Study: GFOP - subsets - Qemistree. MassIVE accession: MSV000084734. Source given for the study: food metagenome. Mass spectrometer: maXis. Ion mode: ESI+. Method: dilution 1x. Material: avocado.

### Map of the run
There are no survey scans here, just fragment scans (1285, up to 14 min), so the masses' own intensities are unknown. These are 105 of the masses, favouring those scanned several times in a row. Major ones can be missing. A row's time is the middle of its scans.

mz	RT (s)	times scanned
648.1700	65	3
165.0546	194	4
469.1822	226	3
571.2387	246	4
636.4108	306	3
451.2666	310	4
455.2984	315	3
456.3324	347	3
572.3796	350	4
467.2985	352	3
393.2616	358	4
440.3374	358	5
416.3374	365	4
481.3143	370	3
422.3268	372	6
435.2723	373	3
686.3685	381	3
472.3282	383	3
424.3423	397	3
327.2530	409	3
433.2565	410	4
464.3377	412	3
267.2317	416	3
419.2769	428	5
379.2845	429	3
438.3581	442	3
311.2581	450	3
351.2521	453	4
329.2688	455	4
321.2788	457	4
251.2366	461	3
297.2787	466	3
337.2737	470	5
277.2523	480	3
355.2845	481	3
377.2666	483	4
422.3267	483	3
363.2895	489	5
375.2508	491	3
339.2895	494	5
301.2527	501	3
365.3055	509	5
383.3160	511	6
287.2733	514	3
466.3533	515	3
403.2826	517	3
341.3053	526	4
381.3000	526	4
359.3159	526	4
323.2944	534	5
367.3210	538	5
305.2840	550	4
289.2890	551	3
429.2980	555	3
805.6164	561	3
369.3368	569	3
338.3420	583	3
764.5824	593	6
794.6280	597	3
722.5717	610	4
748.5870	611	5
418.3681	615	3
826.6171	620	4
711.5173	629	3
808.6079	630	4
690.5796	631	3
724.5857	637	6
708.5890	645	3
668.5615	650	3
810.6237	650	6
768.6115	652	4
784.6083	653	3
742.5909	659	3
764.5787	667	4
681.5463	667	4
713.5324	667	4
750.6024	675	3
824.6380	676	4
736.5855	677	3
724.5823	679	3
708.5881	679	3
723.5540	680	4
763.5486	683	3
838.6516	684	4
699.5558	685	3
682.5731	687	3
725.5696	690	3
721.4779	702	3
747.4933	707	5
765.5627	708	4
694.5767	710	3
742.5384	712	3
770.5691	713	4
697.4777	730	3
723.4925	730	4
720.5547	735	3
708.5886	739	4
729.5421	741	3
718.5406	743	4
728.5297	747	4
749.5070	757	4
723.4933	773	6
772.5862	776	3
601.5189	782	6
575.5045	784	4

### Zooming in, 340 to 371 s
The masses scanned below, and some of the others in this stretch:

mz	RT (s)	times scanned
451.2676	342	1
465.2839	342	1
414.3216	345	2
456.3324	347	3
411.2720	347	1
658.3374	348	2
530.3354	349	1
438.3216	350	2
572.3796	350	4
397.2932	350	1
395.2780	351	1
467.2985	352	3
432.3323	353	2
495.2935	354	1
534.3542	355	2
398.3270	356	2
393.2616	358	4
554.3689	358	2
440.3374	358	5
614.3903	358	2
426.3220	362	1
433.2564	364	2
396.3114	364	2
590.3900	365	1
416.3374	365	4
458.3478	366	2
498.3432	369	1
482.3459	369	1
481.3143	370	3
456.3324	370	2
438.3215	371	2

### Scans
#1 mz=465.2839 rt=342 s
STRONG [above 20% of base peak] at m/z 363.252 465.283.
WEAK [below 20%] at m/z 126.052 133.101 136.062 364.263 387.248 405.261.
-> Tentative composition C26H41O7+.

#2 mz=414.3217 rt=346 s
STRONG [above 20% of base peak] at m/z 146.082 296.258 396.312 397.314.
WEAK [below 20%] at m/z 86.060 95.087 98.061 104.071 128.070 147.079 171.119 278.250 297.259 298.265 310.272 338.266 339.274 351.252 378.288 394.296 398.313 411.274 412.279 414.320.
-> The ion is C23H44NO5+. (p = 0.97).
Annotated peaks:
  104.071 C4H10NO2+
  128.070 C6H10NO2+
  146.082 C6H12NO3+
  296.258 C18H34NO2+
  396.312 C23H42NO4+ (loss of H2O)
  414.320 precursor

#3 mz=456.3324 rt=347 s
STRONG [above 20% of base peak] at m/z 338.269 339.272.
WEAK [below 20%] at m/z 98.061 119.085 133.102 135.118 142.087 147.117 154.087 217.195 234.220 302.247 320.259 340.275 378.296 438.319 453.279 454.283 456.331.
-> Tentative composition C25H46NO6+. (p = 0.65).
Annotated peaks:
  98.061 C5H8NO+
  133.102 C10H13+
  142.087 C7H12NO2+
  154.087 C8H12NO2+
  217.195 C16H25+
  320.259 C20H34NO2+
  338.269 C20H36NO3+
  456.331 precursor

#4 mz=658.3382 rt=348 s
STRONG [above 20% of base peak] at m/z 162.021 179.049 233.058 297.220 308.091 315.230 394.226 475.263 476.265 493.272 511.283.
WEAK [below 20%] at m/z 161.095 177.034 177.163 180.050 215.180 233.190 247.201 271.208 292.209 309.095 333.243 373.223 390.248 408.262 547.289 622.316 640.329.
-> C31H52N3O10S+; most likely C31H51N3O10S as [M+H]+. No structure assigned. (p = 0.96). Likely class: Carboxylic acids and derivatives.
Annotated peaks:
  161.095 C9H11N3+•
  177.163 C13H21+
  215.180 C16H23+
  233.190 C16H25O+
  247.201 C12H27N2O3+
  292.209 C18H30NS+
  297.220 C19H27N3+•
  315.230 C19H29N3O+•
  333.243 C21H33O3+
  373.223 C19H33O7+
  394.226 C18H36NO6S+
  408.262 C22H36N2O5+•
  475.263 C26H39N2O4S+
  493.272 C26H41N2O5S+
  511.283 C26H43N2O6S+
  622.316 C31H48N3O8S+ (loss of 2 H2O)
  640.329 C31H50N3O9S+ (loss of H2O)

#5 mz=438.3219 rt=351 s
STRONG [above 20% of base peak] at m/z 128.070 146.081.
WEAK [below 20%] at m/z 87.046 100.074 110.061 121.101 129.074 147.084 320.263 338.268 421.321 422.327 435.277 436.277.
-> The ion is C25H44NO5+. (p = 0.95).
Annotated peaks:
  128.070 C6H10NO2+
  146.081 C6H12NO3+
  338.268 C20H36NO3+

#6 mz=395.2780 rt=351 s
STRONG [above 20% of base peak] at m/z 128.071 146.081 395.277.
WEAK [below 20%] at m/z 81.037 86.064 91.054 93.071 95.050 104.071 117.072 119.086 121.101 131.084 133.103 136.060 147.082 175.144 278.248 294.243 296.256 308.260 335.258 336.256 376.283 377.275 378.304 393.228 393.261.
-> Neutral losses: C2H4O2 to 335.258. Fragments with one fitting formula: 128.071 C6H10NO2+, 119.086 C9H11+, 104.071 C4H10NO2+, 93.071 C7H9+, 91.054 C7H7+. No formula scored well. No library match.

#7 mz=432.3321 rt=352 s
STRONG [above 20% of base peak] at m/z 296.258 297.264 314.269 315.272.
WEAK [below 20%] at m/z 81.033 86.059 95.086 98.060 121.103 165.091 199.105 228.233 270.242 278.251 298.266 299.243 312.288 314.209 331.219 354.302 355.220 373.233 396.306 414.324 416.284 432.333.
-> Ranked ion formulas (unconfirmed): C23H46NO6+, score 0.86. If right, neutral C23H45NO6, [M+H]+. Assuming C23H46NO6+: assigned ions: 314.269 C18H36NO3+, 296.258 C18H34NO2+, 228.233 C14H30NO+, 98.060 C5H8NO+, 86.059 C4H8NO+. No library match.

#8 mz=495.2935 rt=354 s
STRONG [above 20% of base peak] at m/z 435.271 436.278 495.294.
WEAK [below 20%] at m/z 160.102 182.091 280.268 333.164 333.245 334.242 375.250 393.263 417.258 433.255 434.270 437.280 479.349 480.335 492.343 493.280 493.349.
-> C25H44NaO8+; most likely C25H44O8 as [M+Na]+. No structure assigned. (p = 0.89).
Annotated peaks:
  375.250 C21H36NaO4+
  433.255 C23H38NaO6+ (loss of C2H6O2)
  435.271 C23H40NaO6+ (loss of C2H4O2)
  495.294 precursor

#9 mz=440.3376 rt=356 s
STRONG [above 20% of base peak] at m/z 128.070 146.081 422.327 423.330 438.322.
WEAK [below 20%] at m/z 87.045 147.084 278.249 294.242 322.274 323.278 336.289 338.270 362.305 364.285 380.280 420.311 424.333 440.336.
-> The ion is C25H46NO5+. (p = 0.97).
Annotated peaks:
  128.070 C6H10NO2+
  146.081 C6H12NO3+
  322.274 C20H36NO2+
  364.285 C22H38NO3+ (loss of C3H8O2)
  422.327 C25H44NO4+ (loss of H2O)
  440.336 precursor

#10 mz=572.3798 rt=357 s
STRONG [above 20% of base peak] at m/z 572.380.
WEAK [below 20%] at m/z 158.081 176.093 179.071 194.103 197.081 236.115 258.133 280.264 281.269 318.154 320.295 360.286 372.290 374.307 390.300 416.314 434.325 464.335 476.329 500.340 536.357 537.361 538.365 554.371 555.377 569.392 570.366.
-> Neutral losses: H2O to 554.371. Fragments with one fitting formula: 158.081 C7H12NO3+. No formula scored well. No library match.

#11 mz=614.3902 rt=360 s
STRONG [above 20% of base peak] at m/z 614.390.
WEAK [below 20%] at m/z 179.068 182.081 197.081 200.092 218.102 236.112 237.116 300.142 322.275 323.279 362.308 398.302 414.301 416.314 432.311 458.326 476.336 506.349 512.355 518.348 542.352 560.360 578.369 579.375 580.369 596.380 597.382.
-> Tentative composition C32H56NO10+. A better scan would help confirm this. (p = 0.70).
Annotated peaks:
  182.081 C9H12NO3+
  197.081 C10H13O4+
  200.092 C9H14NO4+
  218.102 C9H16NO5+
  236.112 C9H18NO6+
  322.275 C20H36NO2+
  432.311 C26H42NO4+
  476.336 C28H46NO5+
  506.349 C29H48NO6+
  518.348 C30H48NO6+
  560.360 C32H50NO7+ (loss of 3 H2O)
  578.369 C32H52NO8+ (loss of 2 H2O)
  579.375 C32H53NO8+•
  596.380 C32H54NO9+ (loss of H2O)
  614.390 precursor
Candidates for C32H55NO10 [M+H]+, with the chance of each:
  CCCCCCCCCCCCCCCCCC(=O)NC1C(OC(C)=O)OC(COC(C)=O)C(OC(C)=O)C1OC(C)=O: 0.11
  none of these: 0.89

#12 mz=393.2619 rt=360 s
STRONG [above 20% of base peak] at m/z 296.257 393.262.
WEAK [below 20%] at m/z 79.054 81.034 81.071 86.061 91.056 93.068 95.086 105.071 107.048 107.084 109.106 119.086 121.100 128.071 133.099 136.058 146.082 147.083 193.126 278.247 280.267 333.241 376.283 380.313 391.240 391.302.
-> Neutral losses: C2H4O2 to 333.241. Fragments with one fitting formula: 146.082 C6H12NO3+, 128.071 C6H10NO2+, 95.086 C7H11+, 81.034 C5H5O+, 79.054 C6H7+. No formula scored well. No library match.

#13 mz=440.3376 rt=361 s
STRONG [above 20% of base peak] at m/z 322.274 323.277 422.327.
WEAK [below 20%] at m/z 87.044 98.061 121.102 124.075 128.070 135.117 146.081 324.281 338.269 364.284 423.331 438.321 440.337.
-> Tentative composition C25H46NO5+. (p = 0.66).
Annotated peaks:
  98.061 C5H8NO+
  128.070 C6H10NO2+
  146.081 C6H12NO3+
  322.274 C20H36NO2+
  338.269 C20H36NO3+
  422.327 C25H44NO4+ (loss of H2O)
  440.337 precursor

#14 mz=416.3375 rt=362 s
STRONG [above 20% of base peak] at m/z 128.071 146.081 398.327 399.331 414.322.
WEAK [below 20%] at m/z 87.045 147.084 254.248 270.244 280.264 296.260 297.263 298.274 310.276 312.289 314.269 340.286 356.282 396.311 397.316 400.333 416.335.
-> C23H46NO5+; most likely C23H45NO5 as [M+H]+. No structure assigned. (p = 0.86).
Annotated peaks:
  128.071 C6H10NO2+
  146.081 C6H12NO3+
  254.248 C16H32NO+
  270.244 C16H32NO2+
  298.274 C18H36NO2+
  340.286 C20H38NO3+ (loss of C3H8O2)
  398.327 C23H44NO4+ (loss of H2O)
  416.335 precursor

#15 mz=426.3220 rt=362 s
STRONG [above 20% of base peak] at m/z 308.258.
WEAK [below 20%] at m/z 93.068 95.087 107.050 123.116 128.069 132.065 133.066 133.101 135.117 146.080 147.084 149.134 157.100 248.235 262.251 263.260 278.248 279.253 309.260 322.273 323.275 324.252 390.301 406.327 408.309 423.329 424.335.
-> Tentative composition C24H44NO5+. (p = 0.84).
Annotated peaks:
  132.065 C5H10NO3+
  133.066 C9H9O+
  133.101 C10H13+
  146.080 C6H12NO3+
  278.248 C18H32NO+
  308.258 C19H34NO2+

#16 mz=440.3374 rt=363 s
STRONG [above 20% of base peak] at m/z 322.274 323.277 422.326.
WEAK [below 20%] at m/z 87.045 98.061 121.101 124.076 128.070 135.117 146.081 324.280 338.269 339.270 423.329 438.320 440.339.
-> Tentative composition C25H46NO5+. (p = 0.66).
Annotated peaks:
  98.061 C5H8NO+
  124.076 C7H10NO+
  128.070 C6H10NO2+
  146.081 C6H12NO3+
  322.274 C20H36NO2+
  338.269 C20H36NO3+
  422.326 C25H44NO4+ (loss of H2O)
  440.339 precursor

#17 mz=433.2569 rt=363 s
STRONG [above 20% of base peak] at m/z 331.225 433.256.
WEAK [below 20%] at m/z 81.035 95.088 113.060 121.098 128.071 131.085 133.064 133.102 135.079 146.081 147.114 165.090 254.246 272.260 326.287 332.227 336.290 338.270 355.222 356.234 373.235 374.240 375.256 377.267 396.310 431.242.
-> C23H38NaO6+; most likely C23H38O6 as [M+Na]+. No structure assigned. (p = 0.87).
Annotated peaks:
  133.064 C9H9O+
  133.102 C10H13+
  135.079 C7H12NaO+
  331.225 C19H32NaO3+
  373.235 C21H34NaO4+ (loss of C2H4O2)
  377.267 C21H38NaO4+ (loss of C2O2)
  433.256 precursor

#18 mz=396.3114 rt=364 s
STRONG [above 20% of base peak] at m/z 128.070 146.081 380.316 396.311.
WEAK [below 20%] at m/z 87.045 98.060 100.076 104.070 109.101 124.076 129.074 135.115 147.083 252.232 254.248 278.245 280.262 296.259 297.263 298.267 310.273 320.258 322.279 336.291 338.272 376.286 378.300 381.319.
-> The ion is C23H42NO4+. (p = 0.98).
Annotated peaks:
  87.045 C4H7O2+
  104.070 C4H10NO2+
  128.070 C6H10NO2+
  146.081 C6H12NO3+
  252.232 C16H30NO+
  254.248 C16H32NO+
  296.259 C18H34NO2+
  310.273 C19H36NO2+ (loss of C4H6O2)
  378.300 C23H40NO3+ (loss of H2O)
  396.311 precursor

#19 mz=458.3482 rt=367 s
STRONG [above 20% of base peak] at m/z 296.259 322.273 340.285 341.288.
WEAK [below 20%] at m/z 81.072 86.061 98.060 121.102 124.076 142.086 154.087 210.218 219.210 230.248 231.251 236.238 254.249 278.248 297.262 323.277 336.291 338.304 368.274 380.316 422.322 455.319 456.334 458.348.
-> The ion is C25H48NO6+. (p = 0.95).
Annotated peaks:
  98.060 C5H8NO+
  142.086 C7H12NO2+
  154.087 C8H12NO2+
  230.248 C14H32NO+
  236.238 C16H30N+
  254.249 C16H32NO+
  278.248 C18H32NO+
  296.259 C18H34NO2+
  322.273 C20H36NO2+
  340.285 C20H38NO3+
  458.348 precursor

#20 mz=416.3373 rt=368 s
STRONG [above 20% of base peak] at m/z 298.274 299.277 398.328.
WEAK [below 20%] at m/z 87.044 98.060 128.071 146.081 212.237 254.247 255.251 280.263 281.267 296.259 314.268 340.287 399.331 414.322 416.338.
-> Tentative composition C23H46NO5+. (p = 0.81).
Annotated peaks:
  98.060 C5H8NO+
  128.071 C6H10NO2+
  146.081 C6H12NO3+
  212.237 C14H30N+
  254.247 C16H32NO+
  280.263 C18H34NO+
  296.259 C18H34NO2+
  298.274 C18H36NO2+
  398.328 C23H44NO4+ (loss of H2O)
  416.338 precursor

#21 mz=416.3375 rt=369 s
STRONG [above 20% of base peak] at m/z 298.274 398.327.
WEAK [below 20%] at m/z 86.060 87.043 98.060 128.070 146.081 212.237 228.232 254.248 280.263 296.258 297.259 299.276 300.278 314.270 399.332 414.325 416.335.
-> Tentative composition C23H46NO5+. (p = 0.81).
Annotated peaks:
  98.060 C5H8NO+
  128.070 C6H10NO2+
  146.081 C6H12NO3+
  212.237 C14H30N+
  254.248 C16H32NO+
  280.263 C18H34NO+
  296.258 C18H34NO2+
  298.274 C18H36NO2+
  314.270 C18H36NO3+
  398.327 C23H44NO4+ (loss of H2O)
  416.335 precursor

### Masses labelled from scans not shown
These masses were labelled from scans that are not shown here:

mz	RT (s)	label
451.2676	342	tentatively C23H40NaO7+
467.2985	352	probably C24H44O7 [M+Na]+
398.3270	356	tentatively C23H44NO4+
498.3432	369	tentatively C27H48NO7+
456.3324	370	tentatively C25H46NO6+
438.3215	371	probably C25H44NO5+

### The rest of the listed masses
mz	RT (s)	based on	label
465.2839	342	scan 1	tentatively C26H41O7+
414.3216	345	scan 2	C23H44NO5+
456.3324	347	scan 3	tentatively C25H46NO6+
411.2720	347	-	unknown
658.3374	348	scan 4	probably C31H51N3O10S [M+H]+
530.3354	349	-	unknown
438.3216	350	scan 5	C25H44NO5+
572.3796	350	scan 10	unknown
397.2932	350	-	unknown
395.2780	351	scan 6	unknown
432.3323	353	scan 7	unknown
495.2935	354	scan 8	probably C25H44O8 [M+Na]+
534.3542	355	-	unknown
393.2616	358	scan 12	unknown
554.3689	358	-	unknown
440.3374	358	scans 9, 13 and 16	C25H46NO5+
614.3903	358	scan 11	tentatively C32H56NO10+
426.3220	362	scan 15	tentatively C24H44NO5+
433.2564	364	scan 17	probably C23H38O6 [M+Na]+
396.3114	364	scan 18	C23H42NO4+
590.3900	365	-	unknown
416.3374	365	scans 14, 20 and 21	probably C23H45NO5 [M+H]+
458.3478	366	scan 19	C25H48NO6+
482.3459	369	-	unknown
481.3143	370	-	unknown